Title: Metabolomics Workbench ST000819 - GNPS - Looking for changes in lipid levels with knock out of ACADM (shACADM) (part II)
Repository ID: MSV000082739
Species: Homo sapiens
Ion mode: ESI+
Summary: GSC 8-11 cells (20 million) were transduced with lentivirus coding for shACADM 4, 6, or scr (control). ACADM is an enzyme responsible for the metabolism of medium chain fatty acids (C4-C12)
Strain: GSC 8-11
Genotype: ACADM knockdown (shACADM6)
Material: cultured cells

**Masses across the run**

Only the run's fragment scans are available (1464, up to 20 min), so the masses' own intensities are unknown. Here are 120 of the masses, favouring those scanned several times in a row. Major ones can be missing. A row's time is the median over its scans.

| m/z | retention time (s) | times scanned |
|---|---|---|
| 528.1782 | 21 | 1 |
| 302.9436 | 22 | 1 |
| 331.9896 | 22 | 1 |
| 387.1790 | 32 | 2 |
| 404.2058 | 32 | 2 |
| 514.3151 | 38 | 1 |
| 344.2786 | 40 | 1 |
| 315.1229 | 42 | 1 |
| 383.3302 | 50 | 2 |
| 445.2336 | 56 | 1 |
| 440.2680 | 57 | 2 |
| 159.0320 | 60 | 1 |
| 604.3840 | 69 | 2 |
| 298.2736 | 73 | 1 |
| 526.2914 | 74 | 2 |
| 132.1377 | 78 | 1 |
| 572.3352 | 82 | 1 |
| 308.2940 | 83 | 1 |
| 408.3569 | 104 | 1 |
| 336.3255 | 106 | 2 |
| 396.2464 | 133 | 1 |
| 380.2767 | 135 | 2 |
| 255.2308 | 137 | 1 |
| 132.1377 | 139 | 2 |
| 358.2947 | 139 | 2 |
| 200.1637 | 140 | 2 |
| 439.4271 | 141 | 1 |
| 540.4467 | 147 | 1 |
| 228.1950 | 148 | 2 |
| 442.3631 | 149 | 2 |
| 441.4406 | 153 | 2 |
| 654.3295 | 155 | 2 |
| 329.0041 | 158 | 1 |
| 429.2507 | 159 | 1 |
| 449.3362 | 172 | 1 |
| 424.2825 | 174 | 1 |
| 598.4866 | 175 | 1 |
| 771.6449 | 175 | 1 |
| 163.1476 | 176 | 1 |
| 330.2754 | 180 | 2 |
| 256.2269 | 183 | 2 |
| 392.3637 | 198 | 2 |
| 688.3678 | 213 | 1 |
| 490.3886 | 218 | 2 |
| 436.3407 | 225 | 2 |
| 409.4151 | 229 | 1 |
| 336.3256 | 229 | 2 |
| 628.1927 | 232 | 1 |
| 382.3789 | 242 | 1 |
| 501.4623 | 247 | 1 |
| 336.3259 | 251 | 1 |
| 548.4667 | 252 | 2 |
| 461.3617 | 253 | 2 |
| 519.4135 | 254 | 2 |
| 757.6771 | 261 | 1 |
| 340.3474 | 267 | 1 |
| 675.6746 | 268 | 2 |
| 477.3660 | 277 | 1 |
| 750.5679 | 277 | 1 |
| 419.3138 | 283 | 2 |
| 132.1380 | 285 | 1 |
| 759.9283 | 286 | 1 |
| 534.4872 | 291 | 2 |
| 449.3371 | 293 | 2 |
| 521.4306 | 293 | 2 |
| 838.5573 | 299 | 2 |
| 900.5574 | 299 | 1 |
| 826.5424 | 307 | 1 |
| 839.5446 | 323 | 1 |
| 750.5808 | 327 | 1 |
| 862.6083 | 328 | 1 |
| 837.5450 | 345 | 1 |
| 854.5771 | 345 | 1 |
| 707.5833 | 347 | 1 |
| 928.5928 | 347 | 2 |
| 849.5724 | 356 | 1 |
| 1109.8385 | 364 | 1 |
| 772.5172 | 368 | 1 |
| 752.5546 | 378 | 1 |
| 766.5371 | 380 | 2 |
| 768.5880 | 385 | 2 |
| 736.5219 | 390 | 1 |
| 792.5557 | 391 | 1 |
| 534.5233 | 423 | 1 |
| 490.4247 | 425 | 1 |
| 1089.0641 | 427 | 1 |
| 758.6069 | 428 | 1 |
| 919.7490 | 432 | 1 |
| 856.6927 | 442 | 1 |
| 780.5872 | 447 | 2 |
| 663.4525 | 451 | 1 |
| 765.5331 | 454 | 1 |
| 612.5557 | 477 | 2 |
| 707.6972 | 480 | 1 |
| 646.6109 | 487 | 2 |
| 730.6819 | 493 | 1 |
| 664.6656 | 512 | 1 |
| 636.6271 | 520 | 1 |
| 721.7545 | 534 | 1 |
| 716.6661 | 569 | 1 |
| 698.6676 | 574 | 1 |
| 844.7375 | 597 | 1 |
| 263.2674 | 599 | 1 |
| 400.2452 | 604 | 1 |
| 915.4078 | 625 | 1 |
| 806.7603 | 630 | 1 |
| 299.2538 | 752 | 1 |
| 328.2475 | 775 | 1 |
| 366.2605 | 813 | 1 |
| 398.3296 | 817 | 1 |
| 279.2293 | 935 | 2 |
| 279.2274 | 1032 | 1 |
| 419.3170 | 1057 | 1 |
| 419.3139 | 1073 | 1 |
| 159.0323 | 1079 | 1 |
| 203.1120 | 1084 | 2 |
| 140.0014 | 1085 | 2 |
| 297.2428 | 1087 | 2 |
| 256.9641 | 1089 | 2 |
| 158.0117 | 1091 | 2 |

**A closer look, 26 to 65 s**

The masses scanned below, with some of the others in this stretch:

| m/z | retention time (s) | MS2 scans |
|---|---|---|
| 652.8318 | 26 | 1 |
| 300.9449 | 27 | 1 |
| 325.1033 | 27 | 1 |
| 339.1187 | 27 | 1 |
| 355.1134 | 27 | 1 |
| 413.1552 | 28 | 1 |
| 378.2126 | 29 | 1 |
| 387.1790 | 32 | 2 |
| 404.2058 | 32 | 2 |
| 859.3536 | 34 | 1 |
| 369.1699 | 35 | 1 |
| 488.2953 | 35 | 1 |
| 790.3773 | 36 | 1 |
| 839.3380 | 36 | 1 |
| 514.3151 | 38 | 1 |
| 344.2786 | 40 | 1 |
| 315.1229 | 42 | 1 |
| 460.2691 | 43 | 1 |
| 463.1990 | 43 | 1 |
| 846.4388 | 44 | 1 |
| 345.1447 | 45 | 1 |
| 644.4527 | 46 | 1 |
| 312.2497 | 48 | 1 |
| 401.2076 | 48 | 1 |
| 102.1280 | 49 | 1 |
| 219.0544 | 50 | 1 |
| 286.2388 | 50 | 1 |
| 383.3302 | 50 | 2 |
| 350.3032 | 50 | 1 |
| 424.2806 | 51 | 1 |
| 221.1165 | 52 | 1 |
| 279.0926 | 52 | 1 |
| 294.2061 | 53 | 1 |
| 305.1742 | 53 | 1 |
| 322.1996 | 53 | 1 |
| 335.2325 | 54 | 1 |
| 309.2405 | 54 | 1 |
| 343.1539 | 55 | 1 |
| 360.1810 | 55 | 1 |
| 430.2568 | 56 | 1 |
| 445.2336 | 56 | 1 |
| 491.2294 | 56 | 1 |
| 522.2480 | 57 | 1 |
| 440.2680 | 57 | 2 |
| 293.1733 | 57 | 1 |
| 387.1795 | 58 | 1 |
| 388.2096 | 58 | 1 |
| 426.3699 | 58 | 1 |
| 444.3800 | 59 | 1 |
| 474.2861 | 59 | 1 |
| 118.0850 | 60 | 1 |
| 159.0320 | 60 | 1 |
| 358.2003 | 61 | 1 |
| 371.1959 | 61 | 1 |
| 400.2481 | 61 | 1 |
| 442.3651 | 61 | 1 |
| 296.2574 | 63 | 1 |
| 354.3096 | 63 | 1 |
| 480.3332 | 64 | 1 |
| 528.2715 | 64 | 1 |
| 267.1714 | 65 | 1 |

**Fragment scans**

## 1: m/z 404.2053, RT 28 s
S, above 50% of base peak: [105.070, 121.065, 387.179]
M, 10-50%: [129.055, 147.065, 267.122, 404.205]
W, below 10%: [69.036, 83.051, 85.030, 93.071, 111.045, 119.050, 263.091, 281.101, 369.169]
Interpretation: Likely formula C22H26O6 ([M+NH4]+, ion C22H30NO6+). (p = 0.99).
Chance of each structure for C22H26O6 [M+NH4]+:
  Cc1ccc(C2OC3COC(c4ccc(C)cc4)OC3C(C(O)CO)O2)cc1: 0.47
  Cc1cccc(C2OC3COC(c4cccc(C)c4)OC3C(C(O)CO)O2)c1: 0.06
  Cc1ccccc1C1OC2COC(c3ccccc3C)OC2C(C(O)CO)O1: 0.05
  Cc1ccc(C2OCC(C3OC(c4ccc(C)cc4)OC3C(O)CO)O2)cc1: 0.04
  not listed: 0.38
Peak assignments:
  93.071 C7H9+
  105.070 C8H9+
  111.045 C6H7O2+
  121.065 C8H9O+
  129.055 C6H9O3+
  147.065 C6H11O4+
  267.122 C14H19O5+
  281.101 C14H17O6+
  369.169 C22H25O5+
  387.179 C22H27O6+
  404.205 precursor

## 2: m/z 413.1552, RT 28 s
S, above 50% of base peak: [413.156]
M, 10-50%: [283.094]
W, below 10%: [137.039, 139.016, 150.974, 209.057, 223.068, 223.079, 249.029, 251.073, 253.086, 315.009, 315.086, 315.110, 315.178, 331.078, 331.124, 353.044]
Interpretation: Tentative composition C21H26NaO7+. (p = 0.77).
Peak assignments:
  209.057 C12H10NaO2+
  253.086 C16H13O3+
  283.094 C15H16NaO4+
  315.086 C17H15O6+
  331.078 C15H16NaO7+
  413.156 precursor

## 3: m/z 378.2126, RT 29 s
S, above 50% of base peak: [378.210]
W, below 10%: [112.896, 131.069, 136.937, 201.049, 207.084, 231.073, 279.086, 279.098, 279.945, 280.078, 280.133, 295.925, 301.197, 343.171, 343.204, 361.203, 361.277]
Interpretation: Not annotated.

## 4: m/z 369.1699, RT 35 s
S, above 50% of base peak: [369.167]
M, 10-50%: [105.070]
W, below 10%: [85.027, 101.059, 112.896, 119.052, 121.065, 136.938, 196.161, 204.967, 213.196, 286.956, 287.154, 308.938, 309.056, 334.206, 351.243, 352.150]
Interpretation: Comes out with scan 1, and the two masses fit one molecule, C22H26O6, as [M+NH4]+ there and [M+H-H2O]+ here. The ion is then C22H25O5+.

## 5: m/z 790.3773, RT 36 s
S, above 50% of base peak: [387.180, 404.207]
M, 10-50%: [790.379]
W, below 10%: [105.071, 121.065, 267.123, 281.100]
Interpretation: Elutes with scan 1, and the two masses fit one molecule, C22H26O6, as [M+NH4]+ there and [2M+NH4]+ here. The ion is then C44H56NO12+.
Peak assignments:
  105.071 C8H9+
  267.123 C14H19O5+
  387.180 C22H27O6+
  404.207 C22H30NO6+
  790.379 precursor

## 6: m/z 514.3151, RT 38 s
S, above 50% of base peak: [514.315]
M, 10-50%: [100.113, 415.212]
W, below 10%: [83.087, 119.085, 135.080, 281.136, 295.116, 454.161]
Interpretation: Tentative formulas, best first: C30H44NO6+, score 0.61. Under C30H44NO6+: assigned product ions: 415.212 C24H31O6+, 281.136 C15H21O5+, 135.080 C9H11O+, 119.085 C9H11+, 100.113 C6H14N+.

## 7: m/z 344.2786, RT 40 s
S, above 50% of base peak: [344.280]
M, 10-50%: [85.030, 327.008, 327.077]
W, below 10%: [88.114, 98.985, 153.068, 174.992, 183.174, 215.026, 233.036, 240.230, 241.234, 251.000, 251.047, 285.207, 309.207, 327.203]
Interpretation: Composition C19H38NO4+; not identified further.

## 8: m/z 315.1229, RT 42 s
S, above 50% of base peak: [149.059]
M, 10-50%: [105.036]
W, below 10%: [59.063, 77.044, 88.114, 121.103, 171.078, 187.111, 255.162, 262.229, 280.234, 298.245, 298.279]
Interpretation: Tentatively Diethylene glycol dibenzoate, O=C(OCCOCCOC(=O)c1ccccc1)c1ccccc1 (C18H18O5, [M+H]+). This scan alone may not settle the call. (p = 0.54).
Chance of each structure for C18H18O5 [M+H]+:
  Diethylene glycol dibenzoate, O=C(OCCOCCOC(=O)c1ccccc1)c1ccccc1: 0.54
  not listed: 0.46
Peak assignments:
  149.059 C9H9O2+
  187.111 C13H15O+

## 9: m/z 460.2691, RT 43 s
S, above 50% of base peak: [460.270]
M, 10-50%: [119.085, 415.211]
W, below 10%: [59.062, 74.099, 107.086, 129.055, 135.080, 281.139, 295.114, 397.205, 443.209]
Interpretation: Tentative composition C26H38NO6+. (p = 0.59).
Peak assignments:
  119.085 C9H11+
  135.080 C9H11O+
  281.139 C15H21O5+
  415.211 C24H31O6+
  460.270 precursor

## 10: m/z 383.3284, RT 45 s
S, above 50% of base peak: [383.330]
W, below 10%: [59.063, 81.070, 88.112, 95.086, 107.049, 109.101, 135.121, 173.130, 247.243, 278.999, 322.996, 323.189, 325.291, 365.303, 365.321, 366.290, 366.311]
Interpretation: Tentative composition C27H43O+. This spectrum alone may not be enough to confirm it.

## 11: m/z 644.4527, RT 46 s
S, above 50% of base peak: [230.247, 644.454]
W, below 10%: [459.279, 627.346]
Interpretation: Tentative formulas, best first: C31H66NO12+, score 0.11.

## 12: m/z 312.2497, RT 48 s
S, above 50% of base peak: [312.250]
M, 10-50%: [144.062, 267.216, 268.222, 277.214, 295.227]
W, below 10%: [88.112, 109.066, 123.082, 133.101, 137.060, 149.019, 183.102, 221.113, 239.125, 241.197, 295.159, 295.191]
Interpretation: Mass differences fit H2O + NH3 to 277.214. Small ions: 88.112 C5H14N+.

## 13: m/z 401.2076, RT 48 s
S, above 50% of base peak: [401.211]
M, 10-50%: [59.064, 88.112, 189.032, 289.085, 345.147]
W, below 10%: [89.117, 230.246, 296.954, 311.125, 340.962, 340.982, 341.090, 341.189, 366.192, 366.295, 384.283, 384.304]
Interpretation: Mass differences fit C4H8 to 345.147. Small ions: 88.112 C5H14N+.

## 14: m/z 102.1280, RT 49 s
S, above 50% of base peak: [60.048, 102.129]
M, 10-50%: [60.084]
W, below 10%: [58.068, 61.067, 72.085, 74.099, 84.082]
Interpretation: Tentative composition C6H16N+.

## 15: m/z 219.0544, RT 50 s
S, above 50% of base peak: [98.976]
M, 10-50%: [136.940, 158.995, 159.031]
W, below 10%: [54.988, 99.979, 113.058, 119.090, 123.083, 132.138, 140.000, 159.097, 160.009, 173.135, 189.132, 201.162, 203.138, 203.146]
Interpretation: Reads as metal adduct ion. (p = 0.60)

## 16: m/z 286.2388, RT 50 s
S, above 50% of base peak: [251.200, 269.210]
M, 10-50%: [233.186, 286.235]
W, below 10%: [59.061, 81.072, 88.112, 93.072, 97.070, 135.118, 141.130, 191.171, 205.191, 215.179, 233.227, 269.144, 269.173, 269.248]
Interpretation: Tentative composition C16H32NO3+. This ion alone may not settle the call. (p = 0.57).
Peak assignments:
  88.112 C5H14N+
  135.118 C10H15+
  215.179 C16H23+
  251.200 C16H27O2+
  269.210 C16H29O3+
  286.235 precursor

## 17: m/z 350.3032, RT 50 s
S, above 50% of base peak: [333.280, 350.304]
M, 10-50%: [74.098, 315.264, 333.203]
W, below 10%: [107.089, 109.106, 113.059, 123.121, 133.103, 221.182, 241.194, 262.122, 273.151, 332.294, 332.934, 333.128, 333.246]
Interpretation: Composition C22H40NO2+; not identified further.

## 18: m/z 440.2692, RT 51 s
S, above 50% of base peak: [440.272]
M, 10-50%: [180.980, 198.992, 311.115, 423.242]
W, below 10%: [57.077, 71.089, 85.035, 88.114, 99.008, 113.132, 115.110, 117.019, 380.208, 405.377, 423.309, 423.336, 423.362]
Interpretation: Tentative formulas, best first: C20H42NO7S+, score 0.30. Mass differences fit NH3 to 423.242. Small ions: 113.132 C8H17+, 99.008 C4H3O3+.

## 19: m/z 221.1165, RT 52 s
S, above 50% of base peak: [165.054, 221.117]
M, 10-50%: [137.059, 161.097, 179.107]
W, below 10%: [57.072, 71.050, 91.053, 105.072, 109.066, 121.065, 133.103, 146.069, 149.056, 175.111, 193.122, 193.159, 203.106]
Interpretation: Composition C13H17O3+; not identified further. (p = 1.00).
Peak assignments:
  91.053 C7H7+
  121.065 C8H9O+
  137.059 C8H9O2+
  161.097 C11H13O+
  165.054 C9H9O3+
  175.111 C12H15O+
  179.107 C11H15O2+
  193.122 C12H17O2+
  203.106 C13H15O2+
  221.117 precursor

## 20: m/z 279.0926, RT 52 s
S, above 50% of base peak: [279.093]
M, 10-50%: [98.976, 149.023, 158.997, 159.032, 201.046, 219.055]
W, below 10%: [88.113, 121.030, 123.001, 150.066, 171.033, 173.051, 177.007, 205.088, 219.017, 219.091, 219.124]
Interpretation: Composition C18H16OP+; not identified further.

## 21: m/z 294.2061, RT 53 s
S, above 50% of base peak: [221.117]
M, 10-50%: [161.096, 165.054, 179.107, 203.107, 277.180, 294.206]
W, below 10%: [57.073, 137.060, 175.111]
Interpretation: Composition C17H28NO3+; not identified further. (p = 1.00). Likely class: Benzene and substituted derivatives.
Peak assignments:
  161.096 C11H13O+
  165.054 C9H9O3+
  175.111 C12H15O+
  179.107 C11H15O2+
  221.117 C13H17O3+
  277.180 C17H25O3+
  294.206 precursor

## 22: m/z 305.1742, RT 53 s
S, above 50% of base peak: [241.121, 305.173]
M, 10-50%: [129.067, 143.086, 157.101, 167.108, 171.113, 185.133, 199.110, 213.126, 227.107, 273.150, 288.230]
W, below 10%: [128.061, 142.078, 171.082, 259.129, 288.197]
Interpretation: Tentative composition C18H25O4+. This scan alone may not settle the call. (p = 0.77).
Peak assignments:
  128.061 C10H8+•
  142.078 C11H10+•
  143.086 C11H11+
  157.101 C12H13+
  185.133 C14H17+
  199.110 C14H15O+
  213.126 C15H17O+
  227.107 C15H15O2+
  241.121 C16H17O2+
  273.150 C17H21O3+
  305.173 precursor

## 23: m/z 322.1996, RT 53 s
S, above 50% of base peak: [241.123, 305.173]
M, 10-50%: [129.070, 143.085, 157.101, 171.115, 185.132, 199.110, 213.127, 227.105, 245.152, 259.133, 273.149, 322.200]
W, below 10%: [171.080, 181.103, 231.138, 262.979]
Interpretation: Likely formula C18H24O4 ([M+NH4]+, ion C18H28NO4+). (p = 0.85).
Peak assignments:
  129.070 C10H9+
  143.085 C11H11+
  157.101 C12H13+
  171.080 C12H11O+
  171.115 C13H15+
  185.132 C14H17+
  213.127 C15H17O+
  231.138 C15H19O2+
  241.123 C16H17O2+
  245.152 C16H21O2+
  259.133 C16H19O3+
  273.149 C17H21O3+
  305.173 C18H25O4+
  322.200 precursor

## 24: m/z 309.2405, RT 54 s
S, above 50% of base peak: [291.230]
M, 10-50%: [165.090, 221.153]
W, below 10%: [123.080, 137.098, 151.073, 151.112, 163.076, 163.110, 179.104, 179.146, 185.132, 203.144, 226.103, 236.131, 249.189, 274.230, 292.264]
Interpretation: Tentative composition C19H33O3+. This spectrum alone may not be enough to confirm it. (p = 0.60).
Peak assignments:
  123.080 C8H11O+
  165.090 C10H13O2+
  221.153 C14H21O2+
  291.230 C19H31O2+

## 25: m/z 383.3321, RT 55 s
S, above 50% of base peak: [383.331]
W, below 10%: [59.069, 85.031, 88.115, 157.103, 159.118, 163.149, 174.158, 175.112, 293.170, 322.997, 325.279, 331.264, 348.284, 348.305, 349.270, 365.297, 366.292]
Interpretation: Small ions: 163.149 C12H19+.

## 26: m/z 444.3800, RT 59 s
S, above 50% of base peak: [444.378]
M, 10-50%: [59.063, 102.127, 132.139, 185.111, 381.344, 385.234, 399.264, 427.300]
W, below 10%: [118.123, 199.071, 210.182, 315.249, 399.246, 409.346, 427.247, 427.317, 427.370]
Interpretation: Small ions: 132.139 C7H18NO+, 118.123 C6H16NO+, 102.127 C6H16N+.

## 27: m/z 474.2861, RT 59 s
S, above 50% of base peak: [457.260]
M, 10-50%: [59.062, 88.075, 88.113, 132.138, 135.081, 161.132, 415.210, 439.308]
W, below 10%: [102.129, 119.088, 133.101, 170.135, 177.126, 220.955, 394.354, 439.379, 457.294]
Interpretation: Tentative composition C28H36N5O2+. (p = 0.54).
Peak assignments:
  88.113 C5H14N+
  132.138 C7H18NO+
  133.101 C10H13+
  135.081 C9H11O+
  161.132 C12H17+
  415.210 C25H27N4O2+
  457.260 C28H33N4O2+

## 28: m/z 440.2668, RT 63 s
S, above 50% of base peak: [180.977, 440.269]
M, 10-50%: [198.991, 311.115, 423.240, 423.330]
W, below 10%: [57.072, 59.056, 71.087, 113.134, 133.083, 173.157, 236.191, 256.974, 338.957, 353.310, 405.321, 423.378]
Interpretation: Composition C20H42NO7S+; not identified further. This scan alone may not settle the call.

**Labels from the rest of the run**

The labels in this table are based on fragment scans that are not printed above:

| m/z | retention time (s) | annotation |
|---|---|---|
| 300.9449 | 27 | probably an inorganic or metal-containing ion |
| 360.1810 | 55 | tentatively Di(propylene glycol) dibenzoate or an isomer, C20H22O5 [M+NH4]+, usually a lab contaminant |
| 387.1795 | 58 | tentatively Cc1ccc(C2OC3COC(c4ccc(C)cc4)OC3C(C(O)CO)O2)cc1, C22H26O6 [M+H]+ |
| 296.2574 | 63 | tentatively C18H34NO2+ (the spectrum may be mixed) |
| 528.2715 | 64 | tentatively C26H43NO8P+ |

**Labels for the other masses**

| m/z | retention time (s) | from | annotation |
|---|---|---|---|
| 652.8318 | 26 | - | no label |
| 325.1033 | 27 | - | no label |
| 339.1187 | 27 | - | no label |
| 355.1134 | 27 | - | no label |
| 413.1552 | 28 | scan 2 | tentatively C21H26NaO7+ |
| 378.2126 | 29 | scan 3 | no label |
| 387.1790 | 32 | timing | probably [M+H]+ of the molecule that gives 404.2058 (C22H26O6) |
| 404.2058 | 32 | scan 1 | probably C22H26O6 [M+NH4]+ |
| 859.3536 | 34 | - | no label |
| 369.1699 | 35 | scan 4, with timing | probably [M+H-H2O]+ of the molecule that gives 404.2058 (C22H26O6) |
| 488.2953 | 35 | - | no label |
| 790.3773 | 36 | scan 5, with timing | probably [2M+NH4]+ of the molecule that gives 404.2058 (C22H26O6) |
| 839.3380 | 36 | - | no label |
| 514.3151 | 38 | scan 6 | no label |
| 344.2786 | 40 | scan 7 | probably C19H38NO4+ |
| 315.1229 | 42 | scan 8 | tentatively Diethylene glycol dibenzoate, C18H18O5 [M+H]+, usually a lab contaminant |
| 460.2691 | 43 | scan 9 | tentatively C26H38NO6+ |
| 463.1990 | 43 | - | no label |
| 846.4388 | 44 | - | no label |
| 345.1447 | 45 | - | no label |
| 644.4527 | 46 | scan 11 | no label |
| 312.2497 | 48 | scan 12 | no label |
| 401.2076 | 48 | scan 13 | no label |
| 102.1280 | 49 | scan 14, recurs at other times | tentatively C6H16N+ (perhaps background, or a peak's tail) |
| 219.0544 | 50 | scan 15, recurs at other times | probably a metal adduct ion (perhaps background, or a peak's tail) |
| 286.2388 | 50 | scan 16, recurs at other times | tentatively C16H32NO3+ (perhaps background, or a peak's tail) |
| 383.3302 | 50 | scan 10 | tentatively C27H43O+ |
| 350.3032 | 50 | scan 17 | probably C22H40NO2+ |
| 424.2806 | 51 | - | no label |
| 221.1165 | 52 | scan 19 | C13H17O3+ |
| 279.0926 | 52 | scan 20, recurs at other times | probably C18H16OP+ (perhaps background, or a peak's tail) |
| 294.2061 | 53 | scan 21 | C17H28NO3+ |
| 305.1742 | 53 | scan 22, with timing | probably [M+H]+ of the molecule that gives 322.1996 (C18H24O4) |
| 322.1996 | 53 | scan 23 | probably C18H24O4 [M+NH4]+ |
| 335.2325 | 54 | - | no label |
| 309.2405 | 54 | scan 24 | tentatively C19H33O3+ |
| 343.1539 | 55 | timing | probably [M+H]+ of the molecule that gives 360.1810 (tentatively Di(propylene glycol) dibenzoate or an isomer), usually a lab contaminant |
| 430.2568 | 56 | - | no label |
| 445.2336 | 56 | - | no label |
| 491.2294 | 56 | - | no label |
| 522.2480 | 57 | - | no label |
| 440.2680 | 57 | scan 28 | probably C20H42NO7S+ |
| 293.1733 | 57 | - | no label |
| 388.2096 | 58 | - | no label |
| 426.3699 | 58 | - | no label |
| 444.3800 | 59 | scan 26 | no label |
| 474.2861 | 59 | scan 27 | tentatively C28H36N5O2+ |
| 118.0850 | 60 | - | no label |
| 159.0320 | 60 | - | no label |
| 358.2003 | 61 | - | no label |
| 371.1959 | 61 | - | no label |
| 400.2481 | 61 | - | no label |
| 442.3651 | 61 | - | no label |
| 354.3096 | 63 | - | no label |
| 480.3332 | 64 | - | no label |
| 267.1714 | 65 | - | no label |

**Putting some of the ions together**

- At 32 s, 4 masses probably come from one molecule, C22H26O6: 404.2058 [M+NH4]+, 387.1790 [M+H]+, 369.1699 [M+H-H2O]+ and 790.3773 [2M+NH4]+.
- At 53 s, 2 masses probably come from one molecule, C18H24O4: 322.1996 [M+NH4]+ and 305.1742 [M+H]+.
- At 55 s, 2 masses probably come from one molecule, tentatively Di(propylene glycol) dibenzoate or an isomer (C20H22O5), usually a lab contaminant: 360.1810 [M+NH4]+ and 343.1539 [M+H]+.